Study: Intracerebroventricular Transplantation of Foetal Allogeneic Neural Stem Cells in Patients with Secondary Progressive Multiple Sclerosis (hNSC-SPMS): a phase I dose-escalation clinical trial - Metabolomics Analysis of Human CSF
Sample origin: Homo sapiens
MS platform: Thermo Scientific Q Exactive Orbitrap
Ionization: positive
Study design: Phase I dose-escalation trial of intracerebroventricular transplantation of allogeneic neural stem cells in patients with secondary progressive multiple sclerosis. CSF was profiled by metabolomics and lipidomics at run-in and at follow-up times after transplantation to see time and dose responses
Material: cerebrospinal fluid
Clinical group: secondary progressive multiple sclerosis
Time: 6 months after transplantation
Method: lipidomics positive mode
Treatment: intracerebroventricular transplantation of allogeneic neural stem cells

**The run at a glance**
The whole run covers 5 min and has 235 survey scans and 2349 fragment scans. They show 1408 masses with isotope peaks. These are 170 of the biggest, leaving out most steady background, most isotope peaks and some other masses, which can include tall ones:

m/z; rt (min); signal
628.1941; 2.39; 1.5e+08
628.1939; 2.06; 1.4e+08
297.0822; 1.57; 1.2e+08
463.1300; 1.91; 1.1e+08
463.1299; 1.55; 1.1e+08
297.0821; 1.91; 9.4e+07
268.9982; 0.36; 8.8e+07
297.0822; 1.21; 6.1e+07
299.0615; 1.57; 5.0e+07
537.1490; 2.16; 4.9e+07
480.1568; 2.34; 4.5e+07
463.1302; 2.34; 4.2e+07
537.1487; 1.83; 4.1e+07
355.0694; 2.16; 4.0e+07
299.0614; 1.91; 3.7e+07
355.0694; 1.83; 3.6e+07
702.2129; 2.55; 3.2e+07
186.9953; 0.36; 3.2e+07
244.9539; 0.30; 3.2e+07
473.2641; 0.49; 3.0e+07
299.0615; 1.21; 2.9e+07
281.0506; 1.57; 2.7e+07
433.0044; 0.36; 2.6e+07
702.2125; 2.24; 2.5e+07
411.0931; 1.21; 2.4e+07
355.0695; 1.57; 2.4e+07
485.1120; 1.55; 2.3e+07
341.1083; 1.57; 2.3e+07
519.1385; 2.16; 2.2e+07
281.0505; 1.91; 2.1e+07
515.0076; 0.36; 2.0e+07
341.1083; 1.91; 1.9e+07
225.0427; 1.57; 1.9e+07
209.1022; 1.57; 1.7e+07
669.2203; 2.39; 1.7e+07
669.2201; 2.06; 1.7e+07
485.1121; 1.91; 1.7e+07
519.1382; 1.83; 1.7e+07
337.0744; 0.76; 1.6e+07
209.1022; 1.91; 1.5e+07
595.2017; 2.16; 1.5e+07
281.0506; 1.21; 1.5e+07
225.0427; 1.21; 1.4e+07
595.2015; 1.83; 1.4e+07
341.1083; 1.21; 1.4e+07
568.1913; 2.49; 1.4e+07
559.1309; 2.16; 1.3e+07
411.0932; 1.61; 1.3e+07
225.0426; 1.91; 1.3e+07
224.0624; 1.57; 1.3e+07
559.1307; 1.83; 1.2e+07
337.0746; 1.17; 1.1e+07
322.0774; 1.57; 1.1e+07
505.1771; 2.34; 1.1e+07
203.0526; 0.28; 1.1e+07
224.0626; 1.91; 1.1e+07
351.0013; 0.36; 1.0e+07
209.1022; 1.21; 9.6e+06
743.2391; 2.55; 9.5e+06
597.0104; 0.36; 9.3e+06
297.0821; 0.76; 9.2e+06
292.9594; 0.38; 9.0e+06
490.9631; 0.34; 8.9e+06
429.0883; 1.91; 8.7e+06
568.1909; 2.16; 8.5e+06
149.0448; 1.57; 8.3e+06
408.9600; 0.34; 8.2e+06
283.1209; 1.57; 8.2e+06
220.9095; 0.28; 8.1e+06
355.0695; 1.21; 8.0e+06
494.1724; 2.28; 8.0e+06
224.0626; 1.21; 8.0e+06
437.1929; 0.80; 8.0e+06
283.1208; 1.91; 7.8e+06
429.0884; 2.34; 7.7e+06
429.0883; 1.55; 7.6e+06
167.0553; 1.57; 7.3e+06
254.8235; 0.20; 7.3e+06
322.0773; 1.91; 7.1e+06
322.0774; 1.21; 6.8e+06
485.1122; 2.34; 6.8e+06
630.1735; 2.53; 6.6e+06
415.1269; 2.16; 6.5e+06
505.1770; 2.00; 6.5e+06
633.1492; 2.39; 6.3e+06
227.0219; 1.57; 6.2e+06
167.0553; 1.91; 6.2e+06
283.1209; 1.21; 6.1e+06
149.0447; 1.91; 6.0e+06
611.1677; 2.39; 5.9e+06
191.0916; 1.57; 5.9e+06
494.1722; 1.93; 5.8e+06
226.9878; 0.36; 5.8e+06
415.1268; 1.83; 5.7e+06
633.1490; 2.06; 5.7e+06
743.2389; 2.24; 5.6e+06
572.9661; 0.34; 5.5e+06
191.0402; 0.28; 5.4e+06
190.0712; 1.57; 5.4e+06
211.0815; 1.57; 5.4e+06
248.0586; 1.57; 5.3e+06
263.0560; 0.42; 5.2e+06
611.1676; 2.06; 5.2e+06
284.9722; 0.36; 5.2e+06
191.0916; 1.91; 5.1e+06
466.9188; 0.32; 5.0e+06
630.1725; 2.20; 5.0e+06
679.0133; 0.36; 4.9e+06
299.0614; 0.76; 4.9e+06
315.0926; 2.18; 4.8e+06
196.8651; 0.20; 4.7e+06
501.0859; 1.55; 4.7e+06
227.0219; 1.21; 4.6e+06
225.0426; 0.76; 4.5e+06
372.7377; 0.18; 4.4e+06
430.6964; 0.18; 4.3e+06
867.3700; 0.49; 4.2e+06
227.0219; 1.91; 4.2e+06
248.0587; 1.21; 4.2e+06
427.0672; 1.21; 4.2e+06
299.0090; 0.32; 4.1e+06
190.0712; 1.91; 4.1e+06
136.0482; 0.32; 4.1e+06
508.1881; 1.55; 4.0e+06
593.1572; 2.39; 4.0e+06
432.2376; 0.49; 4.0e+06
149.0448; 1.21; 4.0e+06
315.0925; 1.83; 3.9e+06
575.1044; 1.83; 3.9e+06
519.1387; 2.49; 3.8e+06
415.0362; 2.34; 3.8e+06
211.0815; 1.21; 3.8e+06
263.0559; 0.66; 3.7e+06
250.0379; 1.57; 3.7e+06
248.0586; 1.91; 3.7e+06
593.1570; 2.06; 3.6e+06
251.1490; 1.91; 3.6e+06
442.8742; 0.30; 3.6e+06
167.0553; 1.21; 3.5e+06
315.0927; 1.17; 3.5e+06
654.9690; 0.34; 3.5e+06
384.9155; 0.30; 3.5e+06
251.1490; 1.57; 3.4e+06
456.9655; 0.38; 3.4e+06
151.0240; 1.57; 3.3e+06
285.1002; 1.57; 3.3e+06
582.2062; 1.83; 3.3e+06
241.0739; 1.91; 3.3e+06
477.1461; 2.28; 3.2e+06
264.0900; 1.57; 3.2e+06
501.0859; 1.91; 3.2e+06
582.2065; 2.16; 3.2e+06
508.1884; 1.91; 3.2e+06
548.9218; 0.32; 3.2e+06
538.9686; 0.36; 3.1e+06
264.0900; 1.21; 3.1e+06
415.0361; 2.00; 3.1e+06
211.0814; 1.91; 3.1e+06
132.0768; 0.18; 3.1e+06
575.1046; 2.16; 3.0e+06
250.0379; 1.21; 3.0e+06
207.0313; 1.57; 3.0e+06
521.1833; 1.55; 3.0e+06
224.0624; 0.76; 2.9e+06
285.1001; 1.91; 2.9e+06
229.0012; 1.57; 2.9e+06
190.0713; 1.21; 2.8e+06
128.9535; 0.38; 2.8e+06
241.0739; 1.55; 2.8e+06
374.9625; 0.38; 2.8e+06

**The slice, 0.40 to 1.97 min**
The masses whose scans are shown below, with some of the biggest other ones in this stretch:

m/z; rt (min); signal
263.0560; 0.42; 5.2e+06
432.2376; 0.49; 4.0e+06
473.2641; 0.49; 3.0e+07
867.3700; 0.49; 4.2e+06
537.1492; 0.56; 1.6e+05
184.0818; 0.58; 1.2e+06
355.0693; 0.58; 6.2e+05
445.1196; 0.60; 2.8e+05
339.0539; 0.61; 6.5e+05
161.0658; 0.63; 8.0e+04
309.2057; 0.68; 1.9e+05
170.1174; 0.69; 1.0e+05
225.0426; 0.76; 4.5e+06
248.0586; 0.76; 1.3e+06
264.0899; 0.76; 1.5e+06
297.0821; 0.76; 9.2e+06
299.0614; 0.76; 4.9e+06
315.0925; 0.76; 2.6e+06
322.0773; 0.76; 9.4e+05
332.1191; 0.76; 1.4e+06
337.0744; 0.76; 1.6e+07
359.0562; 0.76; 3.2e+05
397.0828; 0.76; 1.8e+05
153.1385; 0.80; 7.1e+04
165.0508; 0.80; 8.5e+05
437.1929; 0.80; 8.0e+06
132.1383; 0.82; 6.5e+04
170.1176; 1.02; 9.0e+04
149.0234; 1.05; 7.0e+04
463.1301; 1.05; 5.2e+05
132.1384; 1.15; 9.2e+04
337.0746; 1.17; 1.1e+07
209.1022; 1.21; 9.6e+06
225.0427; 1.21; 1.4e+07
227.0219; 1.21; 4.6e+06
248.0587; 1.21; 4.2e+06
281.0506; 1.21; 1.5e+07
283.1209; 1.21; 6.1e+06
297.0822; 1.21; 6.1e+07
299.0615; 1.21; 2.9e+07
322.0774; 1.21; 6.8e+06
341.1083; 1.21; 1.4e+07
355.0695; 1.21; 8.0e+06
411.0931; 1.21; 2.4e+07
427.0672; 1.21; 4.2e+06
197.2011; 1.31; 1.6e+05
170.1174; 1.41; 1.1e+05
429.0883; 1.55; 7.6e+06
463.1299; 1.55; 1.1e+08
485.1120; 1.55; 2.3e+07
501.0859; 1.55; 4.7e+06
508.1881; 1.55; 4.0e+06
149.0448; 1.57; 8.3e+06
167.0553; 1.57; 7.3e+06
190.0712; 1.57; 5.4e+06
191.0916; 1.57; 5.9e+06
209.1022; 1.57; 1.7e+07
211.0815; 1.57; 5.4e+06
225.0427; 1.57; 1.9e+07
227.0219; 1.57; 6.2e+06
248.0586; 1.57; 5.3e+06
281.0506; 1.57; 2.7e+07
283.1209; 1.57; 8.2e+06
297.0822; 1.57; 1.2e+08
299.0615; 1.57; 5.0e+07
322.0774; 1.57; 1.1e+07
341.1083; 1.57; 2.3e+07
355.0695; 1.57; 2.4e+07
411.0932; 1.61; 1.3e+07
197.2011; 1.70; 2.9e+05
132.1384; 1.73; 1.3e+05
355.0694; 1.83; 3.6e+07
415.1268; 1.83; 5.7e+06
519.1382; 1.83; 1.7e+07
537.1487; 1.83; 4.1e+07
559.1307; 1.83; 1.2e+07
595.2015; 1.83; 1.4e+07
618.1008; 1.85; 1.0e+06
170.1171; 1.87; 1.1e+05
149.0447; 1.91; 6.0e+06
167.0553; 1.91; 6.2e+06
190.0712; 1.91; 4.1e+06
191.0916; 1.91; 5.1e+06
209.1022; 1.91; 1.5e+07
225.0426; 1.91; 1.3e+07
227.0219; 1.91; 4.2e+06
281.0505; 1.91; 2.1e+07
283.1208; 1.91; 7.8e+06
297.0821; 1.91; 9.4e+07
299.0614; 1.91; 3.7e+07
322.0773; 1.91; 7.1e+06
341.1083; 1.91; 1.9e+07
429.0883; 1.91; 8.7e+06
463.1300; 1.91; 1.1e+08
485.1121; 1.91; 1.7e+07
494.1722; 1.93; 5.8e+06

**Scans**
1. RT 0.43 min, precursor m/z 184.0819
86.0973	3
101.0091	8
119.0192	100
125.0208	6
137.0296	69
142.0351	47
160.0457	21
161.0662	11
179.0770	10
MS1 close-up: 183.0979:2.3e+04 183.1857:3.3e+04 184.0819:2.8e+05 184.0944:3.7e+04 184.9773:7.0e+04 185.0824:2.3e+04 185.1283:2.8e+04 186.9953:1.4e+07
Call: Reads as magnesium adduct ion (MgC7H14NO3+). Confidence 0.67.

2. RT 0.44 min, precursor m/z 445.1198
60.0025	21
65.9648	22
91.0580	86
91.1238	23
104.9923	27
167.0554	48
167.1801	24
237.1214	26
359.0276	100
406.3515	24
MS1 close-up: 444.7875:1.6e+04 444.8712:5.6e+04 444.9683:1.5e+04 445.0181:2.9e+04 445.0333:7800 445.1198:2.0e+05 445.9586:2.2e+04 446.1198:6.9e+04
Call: Reads as siloxane background ion. Confidence 0.66.

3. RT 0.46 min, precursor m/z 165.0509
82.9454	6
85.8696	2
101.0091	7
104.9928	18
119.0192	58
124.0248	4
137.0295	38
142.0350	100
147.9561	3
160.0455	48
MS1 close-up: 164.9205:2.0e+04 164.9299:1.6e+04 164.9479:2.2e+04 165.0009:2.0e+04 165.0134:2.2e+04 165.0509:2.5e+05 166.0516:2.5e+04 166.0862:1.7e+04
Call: Reads as magnesium adduct ion (MgC6H9N2O2+). Confidence 0.51.

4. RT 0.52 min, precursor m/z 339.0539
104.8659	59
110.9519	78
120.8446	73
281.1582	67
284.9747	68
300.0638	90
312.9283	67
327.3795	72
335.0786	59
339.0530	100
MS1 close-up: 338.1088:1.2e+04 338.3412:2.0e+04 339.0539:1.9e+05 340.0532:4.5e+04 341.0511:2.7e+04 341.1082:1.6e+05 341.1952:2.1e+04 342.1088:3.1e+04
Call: Reads as inorganic or metal-containing ion. This scan alone may not settle the call. Confidence 0.78.

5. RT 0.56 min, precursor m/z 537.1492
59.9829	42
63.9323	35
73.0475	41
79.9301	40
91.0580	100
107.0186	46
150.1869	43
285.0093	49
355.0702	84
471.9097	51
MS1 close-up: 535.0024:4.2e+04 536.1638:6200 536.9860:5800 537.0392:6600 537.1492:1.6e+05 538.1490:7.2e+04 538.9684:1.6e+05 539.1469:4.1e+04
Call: Reads as siloxane background ion. This scan alone may not settle the call. Confidence 0.93.

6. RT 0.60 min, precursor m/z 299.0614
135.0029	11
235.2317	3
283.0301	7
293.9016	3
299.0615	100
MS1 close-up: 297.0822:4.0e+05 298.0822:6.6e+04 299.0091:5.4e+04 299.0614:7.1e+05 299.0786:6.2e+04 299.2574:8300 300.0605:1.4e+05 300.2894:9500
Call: Tentative composition C12H16N2O3PS+. Confidence 0.60.
Fragment ions:
m/z 299.0615 C12H16N2O3PS+ precursor
m/z 283.0301 C11H12N2O3PS+ (CH4 lost)
Ranked candidates for C12H15N2O3PS [M+H]+:
Quinalphos, CCOP(=S)(OCC)Oc1cnc2ccccc2n1: 0.37
not listed: 0.63

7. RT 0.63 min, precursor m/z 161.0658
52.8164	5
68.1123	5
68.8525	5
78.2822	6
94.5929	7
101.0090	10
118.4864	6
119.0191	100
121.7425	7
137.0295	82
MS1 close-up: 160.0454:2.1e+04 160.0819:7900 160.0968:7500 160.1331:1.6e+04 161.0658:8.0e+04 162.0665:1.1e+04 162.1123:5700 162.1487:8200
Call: Reads as magnesium adduct ion (MgC5H13O4+). Confidence 0.81.

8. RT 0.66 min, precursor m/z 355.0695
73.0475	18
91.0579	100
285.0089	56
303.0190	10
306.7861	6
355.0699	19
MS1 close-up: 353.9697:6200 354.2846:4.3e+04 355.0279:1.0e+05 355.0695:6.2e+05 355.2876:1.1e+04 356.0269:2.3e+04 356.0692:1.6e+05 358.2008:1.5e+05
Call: Reads as siloxane background ion. Confidence 0.95.

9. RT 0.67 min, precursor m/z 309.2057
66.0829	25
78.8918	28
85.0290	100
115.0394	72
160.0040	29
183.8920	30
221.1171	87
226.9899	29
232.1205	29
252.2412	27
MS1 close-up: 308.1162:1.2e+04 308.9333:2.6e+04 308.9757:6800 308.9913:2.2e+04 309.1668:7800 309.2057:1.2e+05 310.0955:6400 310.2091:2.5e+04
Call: Tentative composition C18H29O4+. This scan alone may not settle the call. Confidence 0.74.
Fragment ions:
m/z 221.1171 C13H17O3+ (C5H12O lost)
m/z 115.0394 C5H7O3+
m/z 85.0290 C4H5O2+

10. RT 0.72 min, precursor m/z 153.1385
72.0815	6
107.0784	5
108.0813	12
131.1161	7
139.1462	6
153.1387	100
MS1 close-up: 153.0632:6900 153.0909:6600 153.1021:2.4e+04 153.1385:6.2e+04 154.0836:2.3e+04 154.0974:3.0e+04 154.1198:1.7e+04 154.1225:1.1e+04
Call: Composition C9H17N2+; not identified further. Confidence 0.98.
Fragment ions:
m/z 153.1387 C9H17N2+ precursor
m/z 108.0813 C7H10N+ (C2H7N lost)
m/z 72.0815 C4H10N+ (C5H7N lost)

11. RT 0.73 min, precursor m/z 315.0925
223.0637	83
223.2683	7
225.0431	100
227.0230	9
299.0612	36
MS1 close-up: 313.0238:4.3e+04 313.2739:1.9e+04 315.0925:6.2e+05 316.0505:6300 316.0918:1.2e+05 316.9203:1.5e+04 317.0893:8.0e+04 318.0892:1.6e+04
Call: Reads as siloxane background ion. Confidence 0.95.

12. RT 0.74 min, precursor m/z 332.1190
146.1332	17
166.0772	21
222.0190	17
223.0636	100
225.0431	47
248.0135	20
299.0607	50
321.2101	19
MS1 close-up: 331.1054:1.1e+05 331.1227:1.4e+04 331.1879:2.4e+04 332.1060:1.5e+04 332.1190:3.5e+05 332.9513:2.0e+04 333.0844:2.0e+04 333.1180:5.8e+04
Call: Reads as siloxane background ion. Confidence 0.95.

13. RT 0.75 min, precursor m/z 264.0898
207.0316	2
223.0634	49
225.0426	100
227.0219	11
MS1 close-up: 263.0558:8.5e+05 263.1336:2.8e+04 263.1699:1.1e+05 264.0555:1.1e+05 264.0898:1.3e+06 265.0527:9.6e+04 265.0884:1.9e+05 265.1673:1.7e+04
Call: Reads as siloxane background ion. Confidence 0.95.

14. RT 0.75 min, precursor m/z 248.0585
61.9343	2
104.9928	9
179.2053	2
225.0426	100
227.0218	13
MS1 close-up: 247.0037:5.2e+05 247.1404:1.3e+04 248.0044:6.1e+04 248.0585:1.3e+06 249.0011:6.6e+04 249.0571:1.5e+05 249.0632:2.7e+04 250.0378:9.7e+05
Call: Reads as siloxane background ion. Confidence 0.95.

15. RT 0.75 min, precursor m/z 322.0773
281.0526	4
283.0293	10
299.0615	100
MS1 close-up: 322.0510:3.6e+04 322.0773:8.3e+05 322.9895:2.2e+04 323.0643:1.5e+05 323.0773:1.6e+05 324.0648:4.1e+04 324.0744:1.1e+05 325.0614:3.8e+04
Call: Reads as siloxane background ion. Confidence 0.95.

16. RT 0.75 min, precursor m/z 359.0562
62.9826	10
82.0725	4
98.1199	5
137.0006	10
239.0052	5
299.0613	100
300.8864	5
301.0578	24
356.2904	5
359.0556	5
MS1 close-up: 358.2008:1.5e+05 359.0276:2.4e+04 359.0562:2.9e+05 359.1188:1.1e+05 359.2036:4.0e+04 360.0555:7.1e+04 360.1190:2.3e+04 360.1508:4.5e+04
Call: Reads as siloxane background ion. Confidence 0.95.

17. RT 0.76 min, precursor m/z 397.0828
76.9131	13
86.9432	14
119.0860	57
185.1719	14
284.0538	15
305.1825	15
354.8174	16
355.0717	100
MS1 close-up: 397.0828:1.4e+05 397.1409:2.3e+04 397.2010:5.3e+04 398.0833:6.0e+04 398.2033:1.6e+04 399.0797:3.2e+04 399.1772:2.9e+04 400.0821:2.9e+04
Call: Reads as siloxane background ion. This scan alone may not settle the call. Confidence 0.93.

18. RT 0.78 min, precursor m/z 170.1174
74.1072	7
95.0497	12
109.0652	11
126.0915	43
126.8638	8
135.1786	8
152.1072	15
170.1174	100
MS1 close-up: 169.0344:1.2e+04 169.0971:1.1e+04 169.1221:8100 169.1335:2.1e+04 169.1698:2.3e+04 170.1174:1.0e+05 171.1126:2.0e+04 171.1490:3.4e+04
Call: Composition C9H16NO2+; not identified further. Confidence 0.99.
Fragment ions:
m/z 170.1174 C9H16NO2+ precursor
m/z 152.1072 C9H14NO+ (H2O lost)
m/z 126.0915 C7H12NO+ (C2H4O lost)
m/z 109.0652 C7H9O+ (C2H7NO lost)
m/z 95.0497 C6H7O+ (C3H9NO lost)

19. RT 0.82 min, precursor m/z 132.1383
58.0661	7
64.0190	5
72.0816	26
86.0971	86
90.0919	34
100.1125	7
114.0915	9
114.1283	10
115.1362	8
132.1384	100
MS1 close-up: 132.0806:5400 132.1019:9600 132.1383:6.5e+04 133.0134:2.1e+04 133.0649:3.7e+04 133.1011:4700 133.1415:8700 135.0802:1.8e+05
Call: Likely formula C7H17NO ([M+H]+, ion C7H18NO+). Confidence 0.79. Class: Organonitrogen compounds.
Fragment ions:
m/z 132.1384 C7H18NO+ precursor
m/z 114.1283 C7H16N+ (H2O lost)
m/z 100.1125 C6H14N+ (CH4O lost)
m/z 90.0919 C4H12NO+ (C3H6 lost)
m/z 86.0971 C5H12N+ (C2H6O lost)
m/z 72.0816 C4H10N+ (C3H8O lost)
m/z 58.0661 C3H8N+ (C4H10O lost)
Ranked candidates for C7H17NO [M+H]+:
N-methyl-N-propylpropan-1-amine oxide, CCC[N+](C)([O-])CCC (in silico): 0.13
not listed: 0.87

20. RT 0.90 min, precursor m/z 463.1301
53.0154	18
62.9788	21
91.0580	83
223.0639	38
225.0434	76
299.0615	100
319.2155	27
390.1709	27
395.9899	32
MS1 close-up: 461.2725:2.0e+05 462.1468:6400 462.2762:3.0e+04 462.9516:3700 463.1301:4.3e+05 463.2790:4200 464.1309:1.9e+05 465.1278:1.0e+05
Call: Reads as siloxane background ion. Confidence 0.94.

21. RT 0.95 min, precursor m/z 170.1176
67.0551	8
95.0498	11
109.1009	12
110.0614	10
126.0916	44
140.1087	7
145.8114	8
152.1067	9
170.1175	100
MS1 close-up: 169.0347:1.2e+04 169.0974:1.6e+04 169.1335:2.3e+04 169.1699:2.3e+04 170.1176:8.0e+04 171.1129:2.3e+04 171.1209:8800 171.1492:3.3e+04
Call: Composition C9H16NO2+; not identified further. Confidence 1.00.
Fragment ions:
m/z 170.1175 C9H16NO2+ precursor
m/z 152.1067 C9H14NO+ (H2O lost)
m/z 126.0916 C7H12NO+ (C2H4O lost)
m/z 109.1009 C8H13+ (CH3NO2 lost)
m/z 95.0498 C6H7O+ (C3H9NO lost)
m/z 67.0551 C5H7+

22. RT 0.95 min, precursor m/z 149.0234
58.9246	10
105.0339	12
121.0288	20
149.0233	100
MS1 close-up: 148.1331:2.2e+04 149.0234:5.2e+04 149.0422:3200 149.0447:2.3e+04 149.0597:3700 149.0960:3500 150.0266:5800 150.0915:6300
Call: Composition C8H5O3+; not identified further. Confidence 0.99.
Fragment ions:
m/z 149.0233 C8H5O3+ precursor
m/z 121.0288 C7H5O2+ (CO lost)
m/z 105.0339 C7H5O+ (CO2 lost)

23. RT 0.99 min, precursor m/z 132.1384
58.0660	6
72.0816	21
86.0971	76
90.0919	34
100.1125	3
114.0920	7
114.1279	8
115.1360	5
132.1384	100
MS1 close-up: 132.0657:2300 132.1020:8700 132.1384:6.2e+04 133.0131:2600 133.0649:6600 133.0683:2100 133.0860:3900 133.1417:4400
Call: Likely formula C7H17NO ([M+H]+, ion C7H18NO+). Confidence 0.79. Class: Organonitrogen compounds.
Fragment ions:
m/z 132.1384 C7H18NO+ precursor
m/z 114.1279 C7H16N+ (H2O lost)
m/z 100.1125 C6H14N+ (CH4O lost)
m/z 90.0919 C4H12NO+ (C3H6 lost)
m/z 86.0971 C5H12N+ (C2H6O lost)
m/z 72.0816 C4H10N+ (C3H8O lost)
m/z 58.0660 C3H8N+ (C4H10O lost)
Ranked candidates for C7H17NO [M+H]+:
N-methyl-N-propylpropan-1-amine oxide, CCC[N+](C)([O-])CCC (in silico): 0.13
not listed: 0.87

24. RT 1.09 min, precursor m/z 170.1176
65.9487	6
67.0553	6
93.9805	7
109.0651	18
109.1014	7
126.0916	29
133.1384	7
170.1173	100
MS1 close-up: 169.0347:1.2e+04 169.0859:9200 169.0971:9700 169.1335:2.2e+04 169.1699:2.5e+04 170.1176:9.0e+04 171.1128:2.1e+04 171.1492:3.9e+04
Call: Composition C9H16NO2+; not identified further. Confidence 0.98.
Fragment ions:
m/z 170.1173 C9H16NO2+ precursor
m/z 126.0916 C7H12NO+ (C2H4O lost)
m/z 109.1014 C8H13+ (CH3NO2 lost)
m/z 109.0651 C7H9O+ (C2H7NO lost)
m/z 67.0553 C5H7+

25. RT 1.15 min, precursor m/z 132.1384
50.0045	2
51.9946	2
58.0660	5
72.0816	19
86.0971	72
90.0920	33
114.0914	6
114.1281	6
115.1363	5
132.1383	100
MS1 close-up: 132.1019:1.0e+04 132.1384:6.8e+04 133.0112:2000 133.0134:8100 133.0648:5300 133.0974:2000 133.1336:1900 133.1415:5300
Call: Composition C7H18NO+; not identified further. Confidence 1.00. Class: Organonitrogen compounds.
Fragment ions:
m/z 132.1383 C7H18NO+ precursor
m/z 114.1281 C7H16N+ (H2O lost)
m/z 90.0920 C4H12NO+ (C3H6 lost)
m/z 86.0971 C5H12N+ (C2H6O lost)
m/z 72.0816 C4H10N+ (C3H8O lost)
m/z 58.0660 C3H8N+ (C4H10O lost)

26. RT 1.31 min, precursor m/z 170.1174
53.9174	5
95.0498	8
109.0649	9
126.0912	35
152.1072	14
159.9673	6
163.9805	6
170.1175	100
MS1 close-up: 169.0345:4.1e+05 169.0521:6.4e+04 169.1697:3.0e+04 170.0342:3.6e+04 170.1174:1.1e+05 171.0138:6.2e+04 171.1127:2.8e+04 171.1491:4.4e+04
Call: Composition C9H16NO2+; not identified further. Confidence 0.99.
Fragment ions:
m/z 170.1175 C9H16NO2+ precursor
m/z 152.1072 C9H14NO+ (H2O lost)
m/z 126.0912 C7H12NO+ (C2H4O lost)
m/z 109.0649 C7H9O+ (C2H7NO lost)
m/z 95.0498 C6H7O+ (C3H9NO lost)

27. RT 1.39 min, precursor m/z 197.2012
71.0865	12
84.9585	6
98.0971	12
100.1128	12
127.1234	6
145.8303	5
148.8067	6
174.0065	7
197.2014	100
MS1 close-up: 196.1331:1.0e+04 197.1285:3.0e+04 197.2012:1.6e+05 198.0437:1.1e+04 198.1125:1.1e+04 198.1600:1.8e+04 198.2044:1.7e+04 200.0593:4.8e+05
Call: Composition C12H25N2+; not identified further. Confidence 0.99.
Fragment ions:
m/z 197.2014 C12H25N2+ precursor
m/z 127.1234 C7H15N2+ (C5H10 lost)
m/z 100.1128 C6H14N+ (C6H11N lost)
m/z 98.0971 C6H12N+ (C6H13N lost)
m/z 71.0865 C5H11+

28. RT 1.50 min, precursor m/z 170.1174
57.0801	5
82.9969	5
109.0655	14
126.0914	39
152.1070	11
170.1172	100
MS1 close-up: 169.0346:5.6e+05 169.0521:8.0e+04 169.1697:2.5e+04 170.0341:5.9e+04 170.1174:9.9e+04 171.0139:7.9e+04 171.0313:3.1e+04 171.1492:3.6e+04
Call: Composition C9H16NO2+; not identified further. Confidence 0.97.
Fragment ions:
m/z 170.1172 C9H16NO2+ precursor
m/z 152.1070 C9H14NO+ (H2O lost)
m/z 126.0914 C7H12NO+ (C2H4O lost)
m/z 109.0655 C7H9O+ (C2H7NO lost)

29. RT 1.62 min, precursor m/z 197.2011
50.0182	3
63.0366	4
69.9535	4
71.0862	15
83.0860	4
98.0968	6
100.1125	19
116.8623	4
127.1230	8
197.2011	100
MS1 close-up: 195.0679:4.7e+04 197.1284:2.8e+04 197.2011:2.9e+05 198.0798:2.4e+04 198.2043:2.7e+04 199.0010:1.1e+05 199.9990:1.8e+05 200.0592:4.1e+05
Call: Composition C12H25N2+; not identified further. Confidence 0.99.
Fragment ions:
m/z 197.2011 C12H25N2+ precursor
m/z 127.1230 C7H15N2+ (C5H10 lost)
m/z 100.1125 C6H14N+ (C6H11N lost)
m/z 98.0968 C6H12N+ (C6H13N lost)
m/z 83.0860 C6H11+
m/z 71.0862 C5H11+

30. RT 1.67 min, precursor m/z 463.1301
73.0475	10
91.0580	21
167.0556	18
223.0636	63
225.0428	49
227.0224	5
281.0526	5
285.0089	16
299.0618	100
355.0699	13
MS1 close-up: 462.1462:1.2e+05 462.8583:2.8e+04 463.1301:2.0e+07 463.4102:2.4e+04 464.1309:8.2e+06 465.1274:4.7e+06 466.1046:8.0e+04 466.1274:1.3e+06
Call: Reads as siloxane background ion. Confidence 0.90.

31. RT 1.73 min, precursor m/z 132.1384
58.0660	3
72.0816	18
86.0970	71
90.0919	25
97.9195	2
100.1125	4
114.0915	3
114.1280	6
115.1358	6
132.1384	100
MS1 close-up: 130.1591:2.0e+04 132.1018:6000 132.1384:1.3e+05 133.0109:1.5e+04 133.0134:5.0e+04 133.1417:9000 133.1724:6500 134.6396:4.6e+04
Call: Composition C7H18NO+; not identified further. Confidence 1.00. Class: Organonitrogen compounds.
Fragment ions:
m/z 132.1384 C7H18NO+ precursor
m/z 114.1280 C7H16N+ (H2O lost)
m/z 100.1125 C6H14N+ (CH4O lost)
m/z 90.0919 C4H12NO+ (C3H6 lost)
m/z 86.0970 C5H12N+ (C2H6O lost)
m/z 72.0816 C4H10N+ (C3H8O lost)
m/z 58.0660 C3H8N+ (C4H10O lost)

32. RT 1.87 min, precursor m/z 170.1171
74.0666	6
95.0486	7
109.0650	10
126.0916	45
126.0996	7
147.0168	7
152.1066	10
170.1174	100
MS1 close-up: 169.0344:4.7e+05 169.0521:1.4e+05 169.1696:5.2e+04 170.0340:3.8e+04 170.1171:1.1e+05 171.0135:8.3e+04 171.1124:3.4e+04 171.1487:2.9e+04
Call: Composition C9H16NO2+; not identified further. Confidence 0.99.
Fragment ions:
m/z 170.1174 C9H16NO2+ precursor
m/z 152.1066 C9H14NO+ (H2O lost)
m/z 126.0916 C7H12NO+ (C2H4O lost)
m/z 109.0650 C7H9O+ (C2H7NO lost)
m/z 95.0486 C6H7O+ (C3H9NO lost)

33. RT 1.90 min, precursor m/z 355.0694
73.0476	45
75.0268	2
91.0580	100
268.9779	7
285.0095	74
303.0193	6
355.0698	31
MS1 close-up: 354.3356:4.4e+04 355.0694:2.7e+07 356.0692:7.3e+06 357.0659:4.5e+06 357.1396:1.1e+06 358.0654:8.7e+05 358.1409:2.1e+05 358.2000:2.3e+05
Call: Reads as siloxane background ion. Confidence 0.95.

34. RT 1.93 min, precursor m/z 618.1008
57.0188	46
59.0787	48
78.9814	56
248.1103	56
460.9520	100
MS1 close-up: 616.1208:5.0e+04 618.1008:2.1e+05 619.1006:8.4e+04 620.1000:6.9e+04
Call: Reads as inorganic or metal-containing ion. This scan alone may not settle the call. Confidence 0.78.

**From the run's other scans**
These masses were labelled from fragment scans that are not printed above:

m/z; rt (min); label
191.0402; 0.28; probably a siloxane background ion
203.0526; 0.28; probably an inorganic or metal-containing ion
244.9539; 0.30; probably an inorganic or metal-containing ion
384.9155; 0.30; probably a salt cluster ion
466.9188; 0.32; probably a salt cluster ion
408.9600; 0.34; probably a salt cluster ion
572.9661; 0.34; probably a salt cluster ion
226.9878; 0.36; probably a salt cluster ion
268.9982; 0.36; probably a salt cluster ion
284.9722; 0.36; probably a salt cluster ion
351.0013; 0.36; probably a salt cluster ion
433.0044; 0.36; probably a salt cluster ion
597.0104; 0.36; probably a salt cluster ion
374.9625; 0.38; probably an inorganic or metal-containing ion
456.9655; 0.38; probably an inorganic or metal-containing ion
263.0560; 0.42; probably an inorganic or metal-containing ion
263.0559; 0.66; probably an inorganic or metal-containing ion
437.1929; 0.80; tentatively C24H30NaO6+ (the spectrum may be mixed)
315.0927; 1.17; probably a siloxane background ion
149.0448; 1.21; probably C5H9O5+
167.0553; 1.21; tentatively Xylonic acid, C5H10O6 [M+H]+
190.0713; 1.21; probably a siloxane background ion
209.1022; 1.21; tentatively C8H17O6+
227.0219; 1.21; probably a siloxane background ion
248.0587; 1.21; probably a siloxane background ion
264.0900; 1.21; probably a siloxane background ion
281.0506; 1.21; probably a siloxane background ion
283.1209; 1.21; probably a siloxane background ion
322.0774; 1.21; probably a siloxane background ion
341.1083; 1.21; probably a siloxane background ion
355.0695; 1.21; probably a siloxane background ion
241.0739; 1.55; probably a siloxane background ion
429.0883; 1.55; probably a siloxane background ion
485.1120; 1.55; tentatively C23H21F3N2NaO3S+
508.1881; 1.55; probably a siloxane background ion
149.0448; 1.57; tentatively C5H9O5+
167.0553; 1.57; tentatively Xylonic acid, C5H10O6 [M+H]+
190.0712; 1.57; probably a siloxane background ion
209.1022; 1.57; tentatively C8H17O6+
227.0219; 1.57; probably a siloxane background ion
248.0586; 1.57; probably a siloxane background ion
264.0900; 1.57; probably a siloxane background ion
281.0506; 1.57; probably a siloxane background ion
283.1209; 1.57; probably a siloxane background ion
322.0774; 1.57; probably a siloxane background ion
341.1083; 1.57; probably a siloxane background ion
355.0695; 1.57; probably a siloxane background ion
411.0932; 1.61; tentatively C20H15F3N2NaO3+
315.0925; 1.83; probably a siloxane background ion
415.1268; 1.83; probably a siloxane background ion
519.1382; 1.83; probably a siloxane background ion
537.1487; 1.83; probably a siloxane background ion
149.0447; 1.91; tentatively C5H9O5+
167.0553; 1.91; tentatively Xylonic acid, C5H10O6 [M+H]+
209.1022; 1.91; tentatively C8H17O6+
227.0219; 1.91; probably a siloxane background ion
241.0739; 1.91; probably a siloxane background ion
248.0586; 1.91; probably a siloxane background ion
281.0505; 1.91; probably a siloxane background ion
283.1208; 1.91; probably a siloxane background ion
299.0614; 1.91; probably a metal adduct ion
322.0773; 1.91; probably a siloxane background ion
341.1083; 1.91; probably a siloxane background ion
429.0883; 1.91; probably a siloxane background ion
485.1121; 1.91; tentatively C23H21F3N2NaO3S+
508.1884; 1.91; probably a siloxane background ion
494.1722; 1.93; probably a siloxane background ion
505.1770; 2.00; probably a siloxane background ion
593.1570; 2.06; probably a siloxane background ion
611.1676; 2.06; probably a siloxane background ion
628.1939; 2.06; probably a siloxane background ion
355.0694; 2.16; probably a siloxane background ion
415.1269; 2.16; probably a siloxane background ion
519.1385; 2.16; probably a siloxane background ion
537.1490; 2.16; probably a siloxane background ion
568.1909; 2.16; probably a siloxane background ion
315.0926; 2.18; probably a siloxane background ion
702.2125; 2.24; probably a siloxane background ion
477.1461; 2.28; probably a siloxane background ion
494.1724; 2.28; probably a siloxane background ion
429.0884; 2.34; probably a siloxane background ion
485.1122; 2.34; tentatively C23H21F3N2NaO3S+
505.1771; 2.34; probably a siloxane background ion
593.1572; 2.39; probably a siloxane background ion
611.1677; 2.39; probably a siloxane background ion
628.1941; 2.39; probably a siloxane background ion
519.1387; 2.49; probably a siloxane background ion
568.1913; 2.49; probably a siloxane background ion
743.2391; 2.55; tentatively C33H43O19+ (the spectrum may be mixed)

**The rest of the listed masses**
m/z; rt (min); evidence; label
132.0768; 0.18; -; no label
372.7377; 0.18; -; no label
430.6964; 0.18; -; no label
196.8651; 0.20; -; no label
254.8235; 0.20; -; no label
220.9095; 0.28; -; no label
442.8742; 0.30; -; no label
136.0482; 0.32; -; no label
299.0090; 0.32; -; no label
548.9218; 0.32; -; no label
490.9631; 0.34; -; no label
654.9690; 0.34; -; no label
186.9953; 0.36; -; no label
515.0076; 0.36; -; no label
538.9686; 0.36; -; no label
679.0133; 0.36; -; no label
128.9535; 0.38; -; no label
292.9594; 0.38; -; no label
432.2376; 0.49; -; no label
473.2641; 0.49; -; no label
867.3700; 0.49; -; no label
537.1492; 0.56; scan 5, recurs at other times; probably a siloxane background ion (perhaps background, or a peak's tail)
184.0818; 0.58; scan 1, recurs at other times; probably a magnesium adduct ion (perhaps background, or a peak's tail)
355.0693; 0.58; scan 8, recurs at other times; probably a siloxane background ion (perhaps background, or a peak's tail)
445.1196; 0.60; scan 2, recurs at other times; probably a siloxane background ion (perhaps background, or a peak's tail)
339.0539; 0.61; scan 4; probably an inorganic or metal-containing ion
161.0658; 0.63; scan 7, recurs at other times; probably a magnesium adduct ion (perhaps background, or a peak's tail)
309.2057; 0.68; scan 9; tentatively C18H29O4+
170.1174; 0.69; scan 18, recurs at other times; C9H16NO2+ (perhaps background, or a peak's tail)
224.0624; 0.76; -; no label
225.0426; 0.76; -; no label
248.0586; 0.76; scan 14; probably a siloxane background ion
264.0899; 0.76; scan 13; probably a siloxane background ion
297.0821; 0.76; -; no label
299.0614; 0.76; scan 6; tentatively C12H16N2O3PS+
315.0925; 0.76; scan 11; probably a siloxane background ion
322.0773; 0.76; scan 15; probably a siloxane background ion
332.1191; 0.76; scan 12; probably a siloxane background ion
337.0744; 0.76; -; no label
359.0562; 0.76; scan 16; probably a siloxane background ion
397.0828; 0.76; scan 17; probably a siloxane background ion
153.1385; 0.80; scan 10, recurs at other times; C9H17N2+ (perhaps background, or a peak's tail)
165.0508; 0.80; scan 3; probably a magnesium adduct ion
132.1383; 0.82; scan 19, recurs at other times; probably C7H17NO [M+H]+ (perhaps background, or a peak's tail)
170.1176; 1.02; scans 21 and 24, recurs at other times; C9H16NO2+ (perhaps background, or a peak's tail)
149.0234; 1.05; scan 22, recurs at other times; C8H5O3+ (perhaps background, or a peak's tail)
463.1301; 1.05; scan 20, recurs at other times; probably a siloxane background ion (perhaps background, or a peak's tail)
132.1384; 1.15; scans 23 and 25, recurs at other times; probably C7H17NO [M+H]+ (perhaps background, or a peak's tail)
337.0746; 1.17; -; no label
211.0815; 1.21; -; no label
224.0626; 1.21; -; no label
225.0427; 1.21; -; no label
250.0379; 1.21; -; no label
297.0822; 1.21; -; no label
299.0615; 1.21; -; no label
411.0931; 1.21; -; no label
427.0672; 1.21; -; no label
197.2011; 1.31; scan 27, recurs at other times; C12H25N2+ (perhaps background, or a peak's tail)
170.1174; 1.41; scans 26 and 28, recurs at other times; C9H16NO2+ (perhaps background, or a peak's tail)
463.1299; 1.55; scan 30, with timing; probably [M+H]+ of the molecule that gives 485.1120 (tentatively C23H21F3N2O3S)
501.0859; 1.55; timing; probably [M+K]+ of the molecule that gives 485.1120 (tentatively C23H21F3N2O3S)
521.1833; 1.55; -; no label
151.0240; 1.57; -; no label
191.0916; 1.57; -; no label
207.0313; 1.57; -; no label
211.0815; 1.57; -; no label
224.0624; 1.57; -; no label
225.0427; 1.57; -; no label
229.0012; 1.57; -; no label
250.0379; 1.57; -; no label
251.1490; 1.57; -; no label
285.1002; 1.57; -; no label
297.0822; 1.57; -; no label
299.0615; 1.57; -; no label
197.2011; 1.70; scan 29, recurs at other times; C12H25N2+ (perhaps background, or a peak's tail)
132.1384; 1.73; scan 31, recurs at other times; C7H18NO+ (perhaps background, or a peak's tail)
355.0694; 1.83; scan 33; probably a siloxane background ion
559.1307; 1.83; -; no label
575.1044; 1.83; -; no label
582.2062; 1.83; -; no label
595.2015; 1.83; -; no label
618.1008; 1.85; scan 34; probably an inorganic or metal-containing ion
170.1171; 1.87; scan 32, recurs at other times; C9H16NO2+ (perhaps background, or a peak's tail)
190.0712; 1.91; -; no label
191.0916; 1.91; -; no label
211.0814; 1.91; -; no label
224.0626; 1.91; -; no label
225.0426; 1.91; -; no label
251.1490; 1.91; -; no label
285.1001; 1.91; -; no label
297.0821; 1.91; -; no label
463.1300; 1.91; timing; probably [M+H]+ of the molecule that gives 485.1121 (tentatively C23H21F3N2O3S)
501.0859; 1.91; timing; probably [M+K]+ of the molecule that gives 485.1121 (tentatively C23H21F3N2O3S)
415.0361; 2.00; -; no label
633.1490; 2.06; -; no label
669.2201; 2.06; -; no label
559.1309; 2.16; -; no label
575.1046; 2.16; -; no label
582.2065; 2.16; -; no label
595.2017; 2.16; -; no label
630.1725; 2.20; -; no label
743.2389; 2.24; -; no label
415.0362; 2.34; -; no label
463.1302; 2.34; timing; probably [M+H]+ of the molecule that gives 485.1122 (tentatively C23H21F3N2O3S)
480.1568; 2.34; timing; probably [M+NH4]+ of the molecule that gives 485.1122 (tentatively C23H21F3N2O3S)
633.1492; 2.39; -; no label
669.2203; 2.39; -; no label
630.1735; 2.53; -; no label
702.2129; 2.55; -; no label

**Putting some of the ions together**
- At 1.55 min, 3 masses probably come from one molecule, C23H21F3N2O3S: 485.1120 [M+Na]+, 463.1299 [M+H]+ and 501.0859 [M+K]+.
- At 1.91 min, 3 masses probably come from one molecule, C23H21F3N2O3S: 485.1121 [M+Na]+, 463.1300 [M+H]+ and 501.0859 [M+K]+.
- At 2.34 min, 3 masses probably come from one molecule, C23H21F3N2O3S: 485.1122 [M+Na]+, 463.1302 [M+H]+ and 480.1568 [M+NH4]+.